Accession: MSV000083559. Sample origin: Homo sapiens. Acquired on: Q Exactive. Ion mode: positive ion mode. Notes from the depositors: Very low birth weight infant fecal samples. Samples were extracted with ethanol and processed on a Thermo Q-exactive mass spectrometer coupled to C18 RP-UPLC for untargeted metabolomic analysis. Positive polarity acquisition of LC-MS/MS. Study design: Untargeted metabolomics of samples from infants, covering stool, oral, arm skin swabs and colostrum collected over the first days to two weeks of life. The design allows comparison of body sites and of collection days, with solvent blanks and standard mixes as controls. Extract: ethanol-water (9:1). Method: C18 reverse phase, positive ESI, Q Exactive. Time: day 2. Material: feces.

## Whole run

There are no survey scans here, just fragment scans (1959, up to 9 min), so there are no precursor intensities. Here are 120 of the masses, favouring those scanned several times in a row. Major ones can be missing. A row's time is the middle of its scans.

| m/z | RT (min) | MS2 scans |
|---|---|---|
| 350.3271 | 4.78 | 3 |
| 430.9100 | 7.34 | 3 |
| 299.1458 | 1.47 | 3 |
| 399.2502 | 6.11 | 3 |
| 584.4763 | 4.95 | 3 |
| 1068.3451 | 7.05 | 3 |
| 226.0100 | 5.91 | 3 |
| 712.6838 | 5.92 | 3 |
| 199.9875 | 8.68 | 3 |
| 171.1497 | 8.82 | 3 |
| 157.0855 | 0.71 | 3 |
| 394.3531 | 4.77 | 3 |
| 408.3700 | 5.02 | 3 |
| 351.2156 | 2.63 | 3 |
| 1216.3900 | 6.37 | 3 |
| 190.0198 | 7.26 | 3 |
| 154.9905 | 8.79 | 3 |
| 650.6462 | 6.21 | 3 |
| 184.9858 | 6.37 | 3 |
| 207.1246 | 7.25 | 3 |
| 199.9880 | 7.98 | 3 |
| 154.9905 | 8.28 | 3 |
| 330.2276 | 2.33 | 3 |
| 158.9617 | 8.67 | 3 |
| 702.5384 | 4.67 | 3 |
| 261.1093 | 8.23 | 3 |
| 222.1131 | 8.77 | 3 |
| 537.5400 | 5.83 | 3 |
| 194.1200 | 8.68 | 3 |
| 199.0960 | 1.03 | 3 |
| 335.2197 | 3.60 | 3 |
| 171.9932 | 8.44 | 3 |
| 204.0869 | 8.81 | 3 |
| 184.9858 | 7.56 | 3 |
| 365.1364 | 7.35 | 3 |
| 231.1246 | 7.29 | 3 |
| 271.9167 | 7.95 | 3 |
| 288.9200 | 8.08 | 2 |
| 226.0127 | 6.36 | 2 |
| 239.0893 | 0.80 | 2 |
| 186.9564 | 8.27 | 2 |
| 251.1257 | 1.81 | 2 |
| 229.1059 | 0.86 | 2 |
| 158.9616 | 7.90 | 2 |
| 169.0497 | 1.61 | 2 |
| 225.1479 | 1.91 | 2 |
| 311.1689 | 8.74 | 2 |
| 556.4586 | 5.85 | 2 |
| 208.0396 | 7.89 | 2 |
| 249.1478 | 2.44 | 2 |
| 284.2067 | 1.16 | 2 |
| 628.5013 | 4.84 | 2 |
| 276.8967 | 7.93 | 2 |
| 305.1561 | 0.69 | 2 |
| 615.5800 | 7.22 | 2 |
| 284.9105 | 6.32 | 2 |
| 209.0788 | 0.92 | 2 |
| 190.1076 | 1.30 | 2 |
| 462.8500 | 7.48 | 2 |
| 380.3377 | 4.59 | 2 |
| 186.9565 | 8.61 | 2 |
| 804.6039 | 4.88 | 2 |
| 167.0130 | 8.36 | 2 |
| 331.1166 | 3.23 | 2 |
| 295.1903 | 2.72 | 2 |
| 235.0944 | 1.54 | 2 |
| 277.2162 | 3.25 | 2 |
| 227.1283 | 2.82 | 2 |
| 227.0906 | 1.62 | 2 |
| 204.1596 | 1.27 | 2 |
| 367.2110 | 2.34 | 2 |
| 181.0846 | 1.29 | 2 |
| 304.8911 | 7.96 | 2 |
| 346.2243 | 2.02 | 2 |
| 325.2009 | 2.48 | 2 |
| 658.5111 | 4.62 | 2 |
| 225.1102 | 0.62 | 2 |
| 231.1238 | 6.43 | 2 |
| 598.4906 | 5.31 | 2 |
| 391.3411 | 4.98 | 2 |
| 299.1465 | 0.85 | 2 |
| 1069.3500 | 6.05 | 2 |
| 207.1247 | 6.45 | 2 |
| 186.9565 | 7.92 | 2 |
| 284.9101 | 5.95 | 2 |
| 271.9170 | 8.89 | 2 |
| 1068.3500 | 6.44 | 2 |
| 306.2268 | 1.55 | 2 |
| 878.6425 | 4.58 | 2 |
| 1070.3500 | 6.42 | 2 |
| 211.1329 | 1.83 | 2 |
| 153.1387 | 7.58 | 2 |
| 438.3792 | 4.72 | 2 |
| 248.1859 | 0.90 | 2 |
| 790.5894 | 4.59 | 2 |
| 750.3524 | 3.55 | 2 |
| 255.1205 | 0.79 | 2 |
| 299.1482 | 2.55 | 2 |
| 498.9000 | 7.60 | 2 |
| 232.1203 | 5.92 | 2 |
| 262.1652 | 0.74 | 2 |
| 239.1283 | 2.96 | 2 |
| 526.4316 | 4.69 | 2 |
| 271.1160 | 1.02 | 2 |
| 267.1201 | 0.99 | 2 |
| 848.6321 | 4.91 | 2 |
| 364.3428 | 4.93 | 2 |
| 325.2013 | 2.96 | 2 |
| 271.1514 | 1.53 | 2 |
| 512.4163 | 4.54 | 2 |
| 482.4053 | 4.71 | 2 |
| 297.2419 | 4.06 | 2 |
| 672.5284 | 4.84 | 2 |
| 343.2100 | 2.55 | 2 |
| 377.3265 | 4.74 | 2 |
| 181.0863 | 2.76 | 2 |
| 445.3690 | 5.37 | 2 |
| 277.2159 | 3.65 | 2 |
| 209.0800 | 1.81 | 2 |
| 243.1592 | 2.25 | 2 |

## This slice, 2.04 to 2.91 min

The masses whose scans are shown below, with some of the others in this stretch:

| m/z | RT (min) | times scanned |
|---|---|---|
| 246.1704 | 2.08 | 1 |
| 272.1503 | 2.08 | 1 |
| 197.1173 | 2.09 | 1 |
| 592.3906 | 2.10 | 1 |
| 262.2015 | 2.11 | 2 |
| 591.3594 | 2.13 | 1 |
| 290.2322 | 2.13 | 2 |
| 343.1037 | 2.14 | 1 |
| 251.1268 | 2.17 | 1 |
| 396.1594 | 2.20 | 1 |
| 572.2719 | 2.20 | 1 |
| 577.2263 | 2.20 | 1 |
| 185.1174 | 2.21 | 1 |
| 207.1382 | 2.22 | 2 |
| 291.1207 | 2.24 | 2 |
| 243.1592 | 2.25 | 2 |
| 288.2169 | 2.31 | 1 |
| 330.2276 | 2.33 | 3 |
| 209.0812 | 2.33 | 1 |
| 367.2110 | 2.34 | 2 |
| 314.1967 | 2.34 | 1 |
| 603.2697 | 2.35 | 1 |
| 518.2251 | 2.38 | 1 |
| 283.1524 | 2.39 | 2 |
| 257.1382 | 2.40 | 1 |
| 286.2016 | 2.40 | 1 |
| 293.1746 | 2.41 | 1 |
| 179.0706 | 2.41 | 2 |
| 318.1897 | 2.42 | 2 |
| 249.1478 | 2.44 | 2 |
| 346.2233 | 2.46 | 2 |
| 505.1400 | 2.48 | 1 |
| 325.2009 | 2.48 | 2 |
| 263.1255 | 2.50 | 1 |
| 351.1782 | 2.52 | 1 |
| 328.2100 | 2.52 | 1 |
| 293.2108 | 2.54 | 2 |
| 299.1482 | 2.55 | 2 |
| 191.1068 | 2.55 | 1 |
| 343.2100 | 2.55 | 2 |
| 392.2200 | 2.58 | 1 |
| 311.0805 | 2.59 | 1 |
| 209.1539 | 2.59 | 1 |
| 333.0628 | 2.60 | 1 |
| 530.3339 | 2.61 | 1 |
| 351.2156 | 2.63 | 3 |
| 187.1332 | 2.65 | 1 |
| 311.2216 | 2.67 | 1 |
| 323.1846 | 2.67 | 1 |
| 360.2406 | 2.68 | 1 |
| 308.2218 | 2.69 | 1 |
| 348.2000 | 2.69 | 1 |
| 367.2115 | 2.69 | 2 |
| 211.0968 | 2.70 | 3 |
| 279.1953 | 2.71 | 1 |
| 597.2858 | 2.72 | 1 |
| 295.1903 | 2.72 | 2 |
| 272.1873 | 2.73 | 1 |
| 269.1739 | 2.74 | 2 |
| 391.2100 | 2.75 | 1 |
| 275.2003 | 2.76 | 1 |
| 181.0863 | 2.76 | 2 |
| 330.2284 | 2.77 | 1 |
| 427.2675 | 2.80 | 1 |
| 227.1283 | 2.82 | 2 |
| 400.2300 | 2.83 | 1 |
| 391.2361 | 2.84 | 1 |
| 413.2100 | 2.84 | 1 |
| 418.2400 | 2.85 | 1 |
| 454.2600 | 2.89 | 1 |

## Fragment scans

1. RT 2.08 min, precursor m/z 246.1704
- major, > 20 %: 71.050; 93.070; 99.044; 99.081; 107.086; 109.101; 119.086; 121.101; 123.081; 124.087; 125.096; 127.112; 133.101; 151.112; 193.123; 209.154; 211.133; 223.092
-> Likely formula C12H20O4 ([M+NH4]+, ion C12H24NO4+).
Peak assignments:
- 211.133: C12H19O3+ (loss of H2O + NH3)
- 193.123: C12H17O2+ (loss of 2 H2O + NH3)
- 151.112: C10H15O+
- 133.101: C10H13+
- 127.112: C8H15O+
- 125.096: C8H13O+
- 123.081: C8H11O+
- 121.101: C9H13+
- 119.086: C9H11+
- 109.101: C8H13+
- 107.086: C8H11+
- 99.081: C6H11O+
- 99.044: C5H7O2+
- 93.070: C7H9+
- 71.050: C4H7O+

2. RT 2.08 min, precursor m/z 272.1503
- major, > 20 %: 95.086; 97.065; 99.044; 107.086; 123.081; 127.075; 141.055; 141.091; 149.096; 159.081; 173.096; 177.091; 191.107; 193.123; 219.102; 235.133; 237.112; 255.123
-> Likely formula C13H18O5 ([M+NH4]+, ion C13H22NO5+).
Peak assignments:
- 255.123: C13H19O5+ (loss of NH3)
- 237.112: C13H17O4+ (loss of H2O + NH3)
- 219.102: C13H15O3+ (loss of 2 H2O + NH3)
- 193.123: C12H17O2+ (loss of CH5NO3)
- 191.107: C12H15O2+
- 177.091: C11H13O2+
- 173.096: C12H13O+
- 159.081: C11H11O+
- 149.096: C10H13O+
- 141.091: C8H13O2+
- 141.055: C7H9O3+
- 127.075: C7H11O2+
- 123.081: C8H11O+
- 107.086: C8H11+
- 99.044: C5H7O2+
- 97.065: C6H9O+
- 95.086: C7H11+

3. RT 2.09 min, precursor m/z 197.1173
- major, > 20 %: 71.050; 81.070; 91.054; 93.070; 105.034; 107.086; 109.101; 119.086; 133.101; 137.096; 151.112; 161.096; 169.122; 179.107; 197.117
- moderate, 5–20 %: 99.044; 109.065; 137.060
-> C11H16O3, [M+H]+: Loliolide or an isomer (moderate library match). O1C(=O)C=C2C(C)(C)CC(O)CC12C.
Peak assignments:
- 197.117: precursor
- 179.107: C11H15O2+ (loss of H2O)
- 169.122: C10H17O2+ (loss of CO)
- 161.096: C11H13O+ (loss of 2 H2O)
- 151.112: C10H15O+ (loss of CH2O2)
- 137.096: C9H13O+ (loss of C2H4O2)
- 137.060: C8H9O2+ (loss of C3H8O)
- 133.101: C10H13+ (loss of CH2O2 + H2O)
- 119.086: C9H11+ (loss of C2H6O3)
- 109.101: C8H13+ (loss of C3H4O3)
- 109.065: C7H9O+ (loss of C4H8O2)
- 107.086: C8H11+ (loss of C3H6O3)
- 99.044: C5H7O2+ (loss of C6H10O)
- 93.070: C7H9+
- 91.054: C7H7+
- 81.070: C6H9+

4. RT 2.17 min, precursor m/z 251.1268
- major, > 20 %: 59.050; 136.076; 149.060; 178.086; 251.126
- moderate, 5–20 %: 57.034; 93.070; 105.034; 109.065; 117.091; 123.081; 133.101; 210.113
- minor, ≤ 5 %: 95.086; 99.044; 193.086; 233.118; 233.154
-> The ion is C14H19O4+. This scan alone may not settle the call.
Peak assignments:
- 251.126: precursor
- 233.118: C14H17O3+ (loss of H2O)
- 193.086: C11H13O3+ (loss of C3H6O)
- 149.060: C9H9O2+
- 133.101: C10H13+
- 123.081: C8H11O+
- 117.091: C6H13O2+
- 109.065: C7H9O+
- 105.034: C7H5O+
- 99.044: C5H7O2+
- 95.086: C7H11+
- 93.070: C7H9+
- 59.050: C3H7O+
- 57.034: C3H5O+

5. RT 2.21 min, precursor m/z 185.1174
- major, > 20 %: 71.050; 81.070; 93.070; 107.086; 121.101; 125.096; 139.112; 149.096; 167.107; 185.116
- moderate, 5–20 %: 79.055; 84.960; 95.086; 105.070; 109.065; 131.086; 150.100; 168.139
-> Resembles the [M+H-H2O]+ spectrum of 3-hydroxy-4-decenoic acid (CCCCCC=CC(O)CC(=O)O, m/z 169.1223); the precursor differs by +O. (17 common, 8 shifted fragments) Ion formula C10H17O3+. The formula is firmer than the structure.
Peak assignments:
- 185.116: precursor
- 167.107: C10H15O2+ (loss of H2O)
- 149.096: C10H13O+ (loss of 2 H2O)
- 139.112: C9H15O+ (loss of CH2O2)
- 131.086: C10H11+ (loss of 3 H2O)
- 125.096: C8H13O+ (loss of C2H4O2)
- 109.065: C7H9O+ (loss of C3H8O2)
- 107.086: C8H11+ (loss of C2H6O3)
- 105.070: C8H9+
- 95.086: C7H11+ (loss of C3H6O3)
- 93.070: C7H9+ (loss of C3H8O3)
- 81.070: C6H9+
- 79.055: C6H7+
- 71.050: C4H7O+

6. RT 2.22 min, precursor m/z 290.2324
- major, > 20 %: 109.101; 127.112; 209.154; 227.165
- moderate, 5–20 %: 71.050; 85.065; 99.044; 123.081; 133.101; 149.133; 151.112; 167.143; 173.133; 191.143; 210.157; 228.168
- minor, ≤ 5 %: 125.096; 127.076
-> Likely formula C15H28O4 ([M+NH4]+, ion C15H32NO4+).
Peak assignments:
- 227.165: C13H23O3+
- 209.154: C13H21O2+
- 191.143: C13H19O+
- 173.133: C13H17+
- 151.112: C10H15O+
- 149.133: C11H17+
- 133.101: C10H13+
- 127.112: C8H15O+
- 127.076: C7H11O2+
- 125.096: C8H13O+
- 123.081: C8H11O+
- 109.101: C8H13+
- 99.044: C5H7O2+
- 85.065: C5H9O+
- 71.050: C4H7O+

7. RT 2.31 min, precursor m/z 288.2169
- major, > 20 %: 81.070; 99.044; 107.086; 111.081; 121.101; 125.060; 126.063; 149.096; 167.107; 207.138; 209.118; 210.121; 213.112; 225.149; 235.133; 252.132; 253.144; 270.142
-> The ion is C15H30NO4+. This scan alone may not settle the call.
Peak assignments:
- 225.149: C13H21O3+
- 207.138: C13H19O2+
- 149.096: C10H13O+
- 125.060: C7H9O2+
- 121.101: C9H13+
- 111.081: C7H11O+
- 107.086: C8H11+
- 99.044: C5H7O2+
- 81.070: C6H9+

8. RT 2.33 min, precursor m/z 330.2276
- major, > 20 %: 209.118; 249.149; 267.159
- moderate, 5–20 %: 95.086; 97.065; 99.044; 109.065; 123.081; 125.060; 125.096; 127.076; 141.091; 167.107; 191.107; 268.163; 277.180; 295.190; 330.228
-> Likely formula C17H28O5 ([M+NH4]+, ion C17H32NO5+).
Ranked candidates for C17H28O5 [M+NH4]+:
- 0.23 Arteether, CCOC1OC2OC3(C)CCC4C(C)CCC(C1C)C24OO3
- 0.77 something else
Peak assignments:
- 330.228: precursor
- 295.190: C17H27O4+ (loss of H2O + NH3)
- 277.180: C17H25O3+ (loss of 2 H2O + NH3)
- 267.159: C15H23O4+
- 249.149: C15H21O3+
- 167.107: C10H15O2+
- 141.091: C8H13O2+
- 127.076: C7H11O2+
- 125.096: C8H13O+
- 125.060: C7H9O2+
- 123.081: C8H11O+
- 109.065: C7H9O+
- 99.044: C5H7O2+
- 97.065: C6H9O+
- 95.086: C7H11+

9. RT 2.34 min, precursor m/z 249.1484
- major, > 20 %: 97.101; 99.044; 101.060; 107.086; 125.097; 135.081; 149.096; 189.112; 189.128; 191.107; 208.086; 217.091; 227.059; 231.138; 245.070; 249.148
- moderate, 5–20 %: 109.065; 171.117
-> The ion is C15H21O3+.
Peak assignments:
- 249.148: precursor
- 231.138: C15H19O2+ (loss of H2O)
- 191.107: C12H15O2+ (loss of C3H6O)
- 189.128: C13H17O+ (loss of C2H4O2)
- 171.117: C13H15+ (loss of C2H6O3)
- 149.096: C10H13O+
- 135.081: C9H11O+
- 125.097: C8H13O+
- 109.065: C7H9O+
- 107.086: C8H11+
- 101.060: C5H9O2+
- 99.044: C5H7O2+
- 97.101: C7H13+

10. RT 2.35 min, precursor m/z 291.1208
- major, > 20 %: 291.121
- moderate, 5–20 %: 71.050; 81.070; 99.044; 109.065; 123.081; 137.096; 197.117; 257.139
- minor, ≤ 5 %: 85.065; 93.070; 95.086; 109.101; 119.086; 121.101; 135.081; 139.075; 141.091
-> Likely formula C14H20O5 ([M+Na]+, ion C14H20NaO5+). This scan alone may not settle the call.
Peak assignments:
- 291.121: precursor
- 197.117: C11H17O3+ (loss of C3H3NaO2)
- 141.091: C8H13O2+
- 139.075: C8H11O2+
- 137.096: C9H13O+
- 135.081: C9H11O+
- 123.081: C8H11O+
- 121.101: C9H13+
- 119.086: C9H11+
- 109.101: C8H13+
- 109.065: C7H9O+
- 99.044: C5H7O2+
- 95.086: C7H11+
- 93.070: C7H9+
- 85.065: C5H9O+
- 81.070: C6H9+
- 71.050: C4H7O+

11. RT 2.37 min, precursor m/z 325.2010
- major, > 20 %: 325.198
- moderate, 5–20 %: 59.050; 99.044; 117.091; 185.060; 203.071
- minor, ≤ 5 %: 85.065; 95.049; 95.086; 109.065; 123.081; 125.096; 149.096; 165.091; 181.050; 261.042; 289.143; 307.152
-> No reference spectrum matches. Tentative formulas, best first: C18H29O5+, score 0.76. Under C18H29O5+: fragments: 181.050 C9H9O4+, 165.091 C10H13O2+, 149.096 C10H13O+, 125.096 C8H13O+, 123.081 C8H11O+, 117.091 C6H13O2+, 109.065 C7H9O+, 99.044 C5H7O2+, 95.086 C7H11+, 95.049 C6H7O+, 85.065 C5H9O+, 59.050 C3H7O+.

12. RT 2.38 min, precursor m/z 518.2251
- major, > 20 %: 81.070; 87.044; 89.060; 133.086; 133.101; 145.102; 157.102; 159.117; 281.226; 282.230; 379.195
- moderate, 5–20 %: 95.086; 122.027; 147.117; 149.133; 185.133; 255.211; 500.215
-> Tentative composition C24H40NO7S2+.
Peak assignments:
- 500.215: C24H38NO6S2+ (loss of H2O)
- 379.195: C21H31O4S+
- 281.226: C21H29+
- 255.211: C19H27+
- 185.133: C14H17+
- 159.117: C12H15+
- 157.102: C12H13+
- 149.133: C11H17+
- 147.117: C11H15+
- 145.102: C11H13+
- 133.101: C10H13+
- 122.027: C3H8NO2S+
- 95.086: C7H11+
- 87.044: C4H7O2+
- 81.070: C6H9+

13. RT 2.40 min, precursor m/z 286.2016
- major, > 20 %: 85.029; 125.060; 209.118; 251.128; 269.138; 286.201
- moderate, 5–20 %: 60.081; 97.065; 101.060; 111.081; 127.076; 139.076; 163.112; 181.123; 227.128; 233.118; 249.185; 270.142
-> Lipid: CAR 8:1 (C15H27NO4, [M+H]+). The chain is known only by its carbons and double bonds.
Peak assignments:
- 286.201: precursor
- 227.128: C12H19O4+ (loss of C3H9N)
- 209.118: C12H17O3+
- 181.123: C11H17O2+
- 139.076: C8H11O2+
- 127.076: C7H11O2+
- 125.060: C7H9O2+
- 111.081: C7H11O+
- 101.060: C5H9O2+
- 97.065: C6H9O+
- 85.029: C4H5O2+
- 60.081: C3H10N+

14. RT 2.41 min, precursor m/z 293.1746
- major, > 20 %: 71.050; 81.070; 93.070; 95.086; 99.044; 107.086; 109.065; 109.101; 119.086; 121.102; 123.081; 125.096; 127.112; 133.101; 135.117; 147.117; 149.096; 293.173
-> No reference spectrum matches. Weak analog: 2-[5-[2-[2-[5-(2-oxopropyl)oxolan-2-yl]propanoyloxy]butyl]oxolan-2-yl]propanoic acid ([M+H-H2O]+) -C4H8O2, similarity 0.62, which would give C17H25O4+. Tentative formulas, best first: C17H25O4+, score 0.90. Top candidate: [M+H]+ of C17H24O4. Under C17H25O4+: fragments: 149.096 C10H13O+, 147.117 C11H15+, 135.117 C10H15+, 133.101 C10H13+, 127.112 C8H15O+, 125.096 C8H13O+, 123.081 C8H11O+, 121.102 C9H13+, 119.086 C9H11+, 109.101 C8H13+, 109.065 C7H9O+, 107.086 C8H11+, 99.044 C5H7O2+, 95.086 C7H11+, 93.070 C7H9+, 81.070 C6H9+, 71.050 C4H7O+. Losses from the precursor: C6H10O4 to 147.117.

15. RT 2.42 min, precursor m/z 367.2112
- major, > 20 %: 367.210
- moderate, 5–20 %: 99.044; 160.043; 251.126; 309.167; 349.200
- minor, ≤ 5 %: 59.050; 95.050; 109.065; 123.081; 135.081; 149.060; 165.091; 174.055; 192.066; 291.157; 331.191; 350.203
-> Tentative composition C20H31O6+. This scan alone may not settle the call.

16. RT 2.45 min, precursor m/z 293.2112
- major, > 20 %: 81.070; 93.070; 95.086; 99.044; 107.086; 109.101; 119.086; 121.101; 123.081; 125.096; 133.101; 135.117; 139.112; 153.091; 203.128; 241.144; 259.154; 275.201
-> The ion is C18H29O3+.
Peak assignments:
- 275.201: C18H27O2+ (loss of H2O)
- 153.091: C9H13O2+
- 139.112: C9H15O+
- 135.117: C10H15+
- 133.101: C10H13+
- 125.096: C8H13O+
- 123.081: C8H11O+
- 121.101: C9H13+
- 119.086: C9H11+
- 109.101: C8H13+
- 107.086: C8H11+
- 99.044: C5H7O2+
- 95.086: C7H11+
- 93.070: C7H9+
- 81.070: C6H9+

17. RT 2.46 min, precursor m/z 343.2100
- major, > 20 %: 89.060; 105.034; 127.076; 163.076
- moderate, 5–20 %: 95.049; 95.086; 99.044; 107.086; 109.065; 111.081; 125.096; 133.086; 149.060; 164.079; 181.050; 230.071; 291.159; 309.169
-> Tentative composition C18H31O6+. This scan alone may not settle the call.
Peak assignments:
- 309.169: C17H25O5+
- 291.159: C17H23O4+
- 181.050: C9H9O4+
- 163.076: C10H11O2+
- 149.060: C9H9O2+
- 133.086: C6H13O3+
- 127.076: C7H11O2+
- 125.096: C8H13O+
- 111.081: C7H11O+
- 109.065: C7H9O+
- 107.086: C8H11+
- 105.034: C7H5O+
- 99.044: C5H7O2+
- 95.086: C7H11+
- 95.049: C6H7O+
- 89.060: C4H9O2+

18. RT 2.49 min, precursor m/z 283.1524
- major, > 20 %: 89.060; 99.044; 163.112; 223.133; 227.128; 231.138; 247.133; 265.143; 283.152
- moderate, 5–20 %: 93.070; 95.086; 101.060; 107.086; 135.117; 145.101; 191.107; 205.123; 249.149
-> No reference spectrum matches. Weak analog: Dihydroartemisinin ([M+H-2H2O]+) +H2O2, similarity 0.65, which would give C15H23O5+. Tentative formulas, best first: C15H23O5+, score 0.86. Under C15H23O5+: assigned ions: 265.143 C15H21O4+, 247.133 C15H19O3+, 227.128 C12H19O4+, 223.133 C13H19O3+, 205.123 C13H17O2+, 191.107 C12H15O2+, 163.112 C11H15O+, 145.101 C11H13+, 135.117 C10H15+, 107.086 C8H11+, 101.060 C5H9O2+, 99.044 C5H7O2+, 95.086 C7H11+, 93.070 C7H9+, 89.060 C4H9O2+. Losses from the precursor: H2O to 265.143.

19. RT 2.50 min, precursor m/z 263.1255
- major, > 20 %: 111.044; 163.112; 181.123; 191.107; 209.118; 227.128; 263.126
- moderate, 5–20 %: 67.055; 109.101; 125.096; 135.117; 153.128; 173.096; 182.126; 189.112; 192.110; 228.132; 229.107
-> Likely formula C13H20O4 ([M+Na]+, ion C13H20NaO4+). This scan alone may not settle the call.
Peak assignments:
- 263.126: precursor
- 227.128: C12H19O4+ (loss of CHNa)
- 209.118: C12H17O3+ (loss of CH3NaO)
- 191.107: C12H15O2+
- 189.112: C9H17O4+ (loss of C4H3Na)
- 181.123: C11H17O2+ (loss of C2H3NaO2)
- 173.096: C12H13O+
- 163.112: C11H15O+
- 153.128: C10H17O+
- 135.117: C10H15+
- 125.096: C8H13O+
- 111.044: C6H7O2+
- 109.101: C8H13+
- 67.055: C5H7+

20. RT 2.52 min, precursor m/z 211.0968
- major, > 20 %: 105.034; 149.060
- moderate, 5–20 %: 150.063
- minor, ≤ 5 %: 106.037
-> Tentatively 2-(2-Hydroxyethoxy)ethyl benzoate, O=C(OCCOCCO)c1ccccc1 or a related isomer (C11H14O4, [M+H]+).
Ranked candidates for C11H14O4 [M+H]+:
- 0.44 2-(2-Hydroxyethoxy)ethyl benzoate, O=C(OCCOCCO)c1ccccc1
- 0.56 something else
Peak assignments:
- 149.060: C9H9O2+ (loss of C2H6O2)
- 105.034: C7H5O+

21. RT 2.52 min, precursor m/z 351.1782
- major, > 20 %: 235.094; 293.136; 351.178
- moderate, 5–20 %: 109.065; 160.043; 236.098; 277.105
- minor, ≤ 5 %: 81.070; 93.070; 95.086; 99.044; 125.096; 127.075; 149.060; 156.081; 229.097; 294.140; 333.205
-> Likely formula C17H28O6 ([M+Na]+, ion C17H28NaO6+).
Peak assignments:
- 351.178: precursor
- 293.136: C14H22NaO5+ (loss of C3H6O)
- 277.105: C13H18NaO5+ (loss of C4H10O)
- 235.094: C11H16NaO4+
- 109.065: C7H9O+

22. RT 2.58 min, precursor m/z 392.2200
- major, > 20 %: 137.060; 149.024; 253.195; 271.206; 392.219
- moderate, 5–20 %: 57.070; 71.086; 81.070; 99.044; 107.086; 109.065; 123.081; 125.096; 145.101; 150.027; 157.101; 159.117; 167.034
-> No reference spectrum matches. Formula: undetermined. Fragments with one fitting formula: 159.117 C12H15+, 157.101 C12H13+, 145.101 C11H13+, 107.086 C8H11+, 81.070 C6H9+, 71.086 C5H11+, 57.070 C4H9+.

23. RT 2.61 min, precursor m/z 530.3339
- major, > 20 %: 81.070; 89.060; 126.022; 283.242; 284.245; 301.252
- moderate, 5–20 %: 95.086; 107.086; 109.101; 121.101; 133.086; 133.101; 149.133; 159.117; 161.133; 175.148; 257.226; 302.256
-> Likely formula C27H44O9 ([M+NH4]+, ion C27H48NO9+).
Peak assignments:
- 301.252: C21H33O+
- 283.242: C21H31+
- 257.226: C19H29+
- 175.148: C13H19+
- 161.133: C12H17+
- 159.117: C12H15+
- 149.133: C11H17+
- 133.101: C10H13+
- 133.086: C6H13O3+
- 121.101: C9H13+
- 109.101: C8H13+
- 107.086: C8H11+
- 95.086: C7H11+
- 89.060: C4H9O2+
- 81.070: C6H9+

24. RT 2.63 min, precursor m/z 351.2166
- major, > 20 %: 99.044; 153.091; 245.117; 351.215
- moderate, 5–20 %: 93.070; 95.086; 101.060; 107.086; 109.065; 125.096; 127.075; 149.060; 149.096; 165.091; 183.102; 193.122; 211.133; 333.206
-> The ion is C20H31O5+. This scan alone may not settle the call.
Peak assignments:
- 351.215: precursor
- 333.206: C20H29O4+ (loss of H2O)
- 211.133: C12H19O3+
- 193.122: C12H17O2+
- 183.102: C10H15O3+
- 165.091: C10H13O2+
- 153.091: C9H13O2+
- 149.096: C10H13O+
- 149.060: C9H9O2+
- 127.075: C7H11O2+
- 125.096: C8H13O+
- 109.065: C7H9O+
- 107.086: C8H11+
- 101.060: C5H9O2+
- 99.044: C5H7O2+
- 95.086: C7H11+
- 93.070: C7H9+

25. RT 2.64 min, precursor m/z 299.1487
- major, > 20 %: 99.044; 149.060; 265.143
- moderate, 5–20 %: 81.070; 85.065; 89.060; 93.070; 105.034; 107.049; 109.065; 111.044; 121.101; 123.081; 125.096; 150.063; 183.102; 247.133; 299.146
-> Likely formula C15H22O6 ([M+H]+, ion C15H23O6+).
Ranked candidates for C15H22O6 [M+H]+:
- 0.49 2-[2-[2-(2-hydroxyethoxy)ethoxy]ethoxy]ethyl benzoate, O=C(OCCOCCOCCOCCO)c1ccccc1
- 0.04 O=C(c1ccccc1)C(O)COCCOCCOCCO
- 0.47 something else
Peak assignments:
- 299.146: precursor
- 183.102: C10H15O3+
- 149.060: C9H9O2+
- 125.096: C8H13O+
- 123.081: C8H11O+
- 121.101: C9H13+
- 111.044: C6H7O2+
- 109.065: C7H9O+
- 107.049: C7H7O+
- 105.034: C7H5O+
- 99.044: C5H7O2+
- 93.070: C7H9+
- 89.060: C4H9O2+
- 85.065: C5H9O+
- 81.070: C6H9+

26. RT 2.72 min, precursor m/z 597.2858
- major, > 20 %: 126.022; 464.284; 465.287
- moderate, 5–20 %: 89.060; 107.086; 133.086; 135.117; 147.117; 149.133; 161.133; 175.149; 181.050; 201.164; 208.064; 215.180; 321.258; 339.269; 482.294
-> Likely Taurochenodeoxycholic acid 3-sulfate, CC(CCC(=O)NCCS(=O)(=O)O)C1CCC2C3C(O)CC4CC(OS(=O)(=O)O)CCC4(C)C3CCC12C or a close isomer (C26H45NO9S2, [M+NH4]+). Likely class: Steroids and steroid derivatives.
Ranked candidates for C26H45NO9S2 [M+NH4]+:
- 0.38 Taurochenodeoxycholic acid 3-sulfate, CC(CCC(=O)NCCS(=O)(=O)O)C1CCC2C3C(O)CC4CC(OS(=O)(=O)O)CCC4(C)C3CCC12C
- 0.12 Taurochenodeoxycholic acid 7-sulfate, CC(CCC(=O)NCCS(=O)(=O)O)C1CCC2C3C(OS(=O)(=O)O)CC4CC(O)CCC4(C)C3CCC12C
- 0.09 taurodeoxycholic acid 3-sulfate, CC(CCC(=O)NCCS(=O)(=O)O)C1CCC2C3CCC4CC(OS(=O)(=O)O)CCC4(C)C3CC(O)C12C
- 0.41 something else
Peak assignments:
- 464.284: C22H42NO9+
- 339.269: C24H35O+
- 215.180: C16H23+
- 208.064: C7H14NO4S+
- 201.164: C15H21+
- 181.050: C9H9O4+
- 175.149: C13H19+
- 161.133: C12H17+
- 149.133: C11H17+
- 147.117: C11H15+
- 135.117: C10H15+
- 133.086: C6H13O3+
- 126.022: C2H8NO3S+
- 107.086: C8H11+
- 89.060: C4H9O2+

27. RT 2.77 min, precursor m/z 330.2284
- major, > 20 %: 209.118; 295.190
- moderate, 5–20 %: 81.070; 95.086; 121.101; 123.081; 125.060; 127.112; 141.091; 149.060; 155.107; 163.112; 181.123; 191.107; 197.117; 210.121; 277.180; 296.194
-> Likely formula C17H28O5 ([M+NH4]+, ion C17H32NO5+). Some main peaks are unassigned, so the spectrum may be mixed.

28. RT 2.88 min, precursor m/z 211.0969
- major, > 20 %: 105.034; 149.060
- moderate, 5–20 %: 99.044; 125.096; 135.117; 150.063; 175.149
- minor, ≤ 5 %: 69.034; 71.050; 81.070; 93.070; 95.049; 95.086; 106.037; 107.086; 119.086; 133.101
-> Tentatively 2-(2-Hydroxyethoxy)ethyl benzoate, O=C(OCCOCCO)c1ccccc1 or a related isomer (C11H14O4, [M+H]+).
Ranked candidates for C11H14O4 [M+H]+:
- 0.43 2-(2-Hydroxyethoxy)ethyl benzoate, O=C(OCCOCCO)c1ccccc1
- 0.57 something else
Peak assignments:
- 149.060: C9H9O2+ (loss of C2H6O2)
- 133.101: C10H13+ (loss of CH2O4)
- 125.096: C8H13O+ (loss of C3H2O3)
- 105.034: C7H5O+
- 99.044: C5H7O2+

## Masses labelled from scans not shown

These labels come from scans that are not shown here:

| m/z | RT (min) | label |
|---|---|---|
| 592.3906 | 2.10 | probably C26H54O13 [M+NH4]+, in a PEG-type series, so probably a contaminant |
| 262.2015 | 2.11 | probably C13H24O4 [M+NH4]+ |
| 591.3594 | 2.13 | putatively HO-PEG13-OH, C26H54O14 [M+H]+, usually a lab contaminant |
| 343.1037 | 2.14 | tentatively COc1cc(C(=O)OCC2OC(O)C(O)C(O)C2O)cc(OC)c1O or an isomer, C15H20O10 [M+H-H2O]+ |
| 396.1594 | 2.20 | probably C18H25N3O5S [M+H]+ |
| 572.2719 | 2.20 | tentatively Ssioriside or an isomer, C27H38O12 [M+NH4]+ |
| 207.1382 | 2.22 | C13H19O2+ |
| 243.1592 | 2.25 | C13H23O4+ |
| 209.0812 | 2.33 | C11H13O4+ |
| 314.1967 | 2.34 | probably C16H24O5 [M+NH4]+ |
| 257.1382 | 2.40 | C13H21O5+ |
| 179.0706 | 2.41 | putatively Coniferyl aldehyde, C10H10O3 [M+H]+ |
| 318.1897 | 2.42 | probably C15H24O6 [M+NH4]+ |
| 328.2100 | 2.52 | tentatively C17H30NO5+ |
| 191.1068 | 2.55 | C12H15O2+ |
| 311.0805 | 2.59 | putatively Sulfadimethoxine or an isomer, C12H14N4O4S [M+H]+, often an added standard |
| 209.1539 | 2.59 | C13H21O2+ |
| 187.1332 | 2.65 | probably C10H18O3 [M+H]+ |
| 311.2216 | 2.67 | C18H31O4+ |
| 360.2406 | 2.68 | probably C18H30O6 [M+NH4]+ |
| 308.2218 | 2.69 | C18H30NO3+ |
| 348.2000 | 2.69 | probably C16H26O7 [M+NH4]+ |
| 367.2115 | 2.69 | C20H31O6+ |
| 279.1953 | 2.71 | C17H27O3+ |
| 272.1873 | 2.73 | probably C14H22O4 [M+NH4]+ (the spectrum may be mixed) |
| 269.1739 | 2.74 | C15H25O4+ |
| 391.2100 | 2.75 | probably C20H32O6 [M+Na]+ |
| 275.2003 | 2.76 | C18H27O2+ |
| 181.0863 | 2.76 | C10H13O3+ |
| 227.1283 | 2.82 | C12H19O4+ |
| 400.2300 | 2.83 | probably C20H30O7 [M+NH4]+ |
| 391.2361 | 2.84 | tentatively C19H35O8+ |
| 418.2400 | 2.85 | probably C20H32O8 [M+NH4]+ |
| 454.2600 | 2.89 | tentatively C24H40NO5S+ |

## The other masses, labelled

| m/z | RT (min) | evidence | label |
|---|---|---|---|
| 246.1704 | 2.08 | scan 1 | probably C12H20O4 [M+NH4]+ |
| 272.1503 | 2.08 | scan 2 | probably C13H18O5 [M+NH4]+ |
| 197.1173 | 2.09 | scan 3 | tentatively Loliolide or an isomer, C11H16O3 [M+H]+ |
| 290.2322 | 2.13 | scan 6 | probably C15H28O4 [M+NH4]+ |
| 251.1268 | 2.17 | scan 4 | probably C14H19O4+ |
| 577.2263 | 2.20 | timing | probably [M+Na]+ of the molecule that gives 572.2719 (tentatively Ssioriside or an isomer) |
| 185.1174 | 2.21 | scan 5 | C10H17O3+ |
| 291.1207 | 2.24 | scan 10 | probably C14H20O5 [M+Na]+ |
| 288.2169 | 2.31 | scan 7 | probably C15H30NO4+ |
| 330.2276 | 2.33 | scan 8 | probably C17H28O5 [M+NH4]+ |
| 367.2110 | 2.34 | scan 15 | tentatively C20H31O6+ |
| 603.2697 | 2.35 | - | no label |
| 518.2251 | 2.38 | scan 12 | tentatively C24H40NO7S2+ |
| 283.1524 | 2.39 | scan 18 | no label |
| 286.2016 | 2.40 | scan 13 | CAR 8:1, C15H27NO4 [M+H]+ |
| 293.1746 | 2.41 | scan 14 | no label |
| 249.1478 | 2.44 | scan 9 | C15H21O3+ |
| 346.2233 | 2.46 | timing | probably [M+NH4]+ of the molecule that gives 351.1782 (C17H28O6) |
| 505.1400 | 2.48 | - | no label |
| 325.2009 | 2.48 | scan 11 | no label |
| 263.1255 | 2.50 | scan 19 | probably C13H20O4 [M+Na]+ |
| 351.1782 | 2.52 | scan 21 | probably C17H28O6 [M+Na]+ |
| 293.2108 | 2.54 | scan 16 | C18H29O3+ |
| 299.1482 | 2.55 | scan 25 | probably C15H22O6 [M+H]+ |
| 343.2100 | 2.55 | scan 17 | tentatively C18H31O6+ |
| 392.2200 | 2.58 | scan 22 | no label |
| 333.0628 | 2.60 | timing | probably [M+Na]+ of the molecule that gives 311.0805 (putatively Sulfadimethoxine or an isomer), often an added standard |
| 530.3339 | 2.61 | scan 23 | probably C27H44O9 [M+NH4]+ |
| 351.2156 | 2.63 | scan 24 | probably C20H31O5+ |
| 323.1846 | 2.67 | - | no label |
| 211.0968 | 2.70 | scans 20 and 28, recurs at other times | tentatively 2-(2-Hydroxyethoxy)ethyl benzoate or an isomer, C11H14O4 [M+H]+, usually a lab contaminant (perhaps background, or a peak's tail) |
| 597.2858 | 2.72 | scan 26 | likely Taurochenodeoxycholic acid 3-sulfate or an isomer, C26H45NO9S2 [M+NH4]+ |
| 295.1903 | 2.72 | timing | probably [M+H-H2O]+ of the molecule that gives 330.2284 (C17H28O5) |
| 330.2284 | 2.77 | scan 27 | probably C17H28O5 [M+NH4]+ (the spectrum may be mixed) |
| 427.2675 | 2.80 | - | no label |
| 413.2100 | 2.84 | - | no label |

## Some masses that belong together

- At 2.20 min, 2 masses probably come from one molecule, tentatively Ssioriside or an isomer (C27H38O12): 572.2719 [M+NH4]+ and 577.2263 [M+Na]+.
- At 2.52 min, 2 masses probably come from one molecule, C17H28O6: 351.1782 [M+Na]+ and 346.2233 [M+NH4]+.
- At 2.59 min, 2 masses probably come from one molecule, putatively Sulfadimethoxine or an isomer (C12H14N4O4S), often an added standard: 311.0805 [M+H]+ and 333.0628 [M+Na]+.
- At 2.77 min, 2 masses probably come from one molecule, C17H28O5: 330.2284 [M+NH4]+ and 295.1903 [M+H-H2O]+.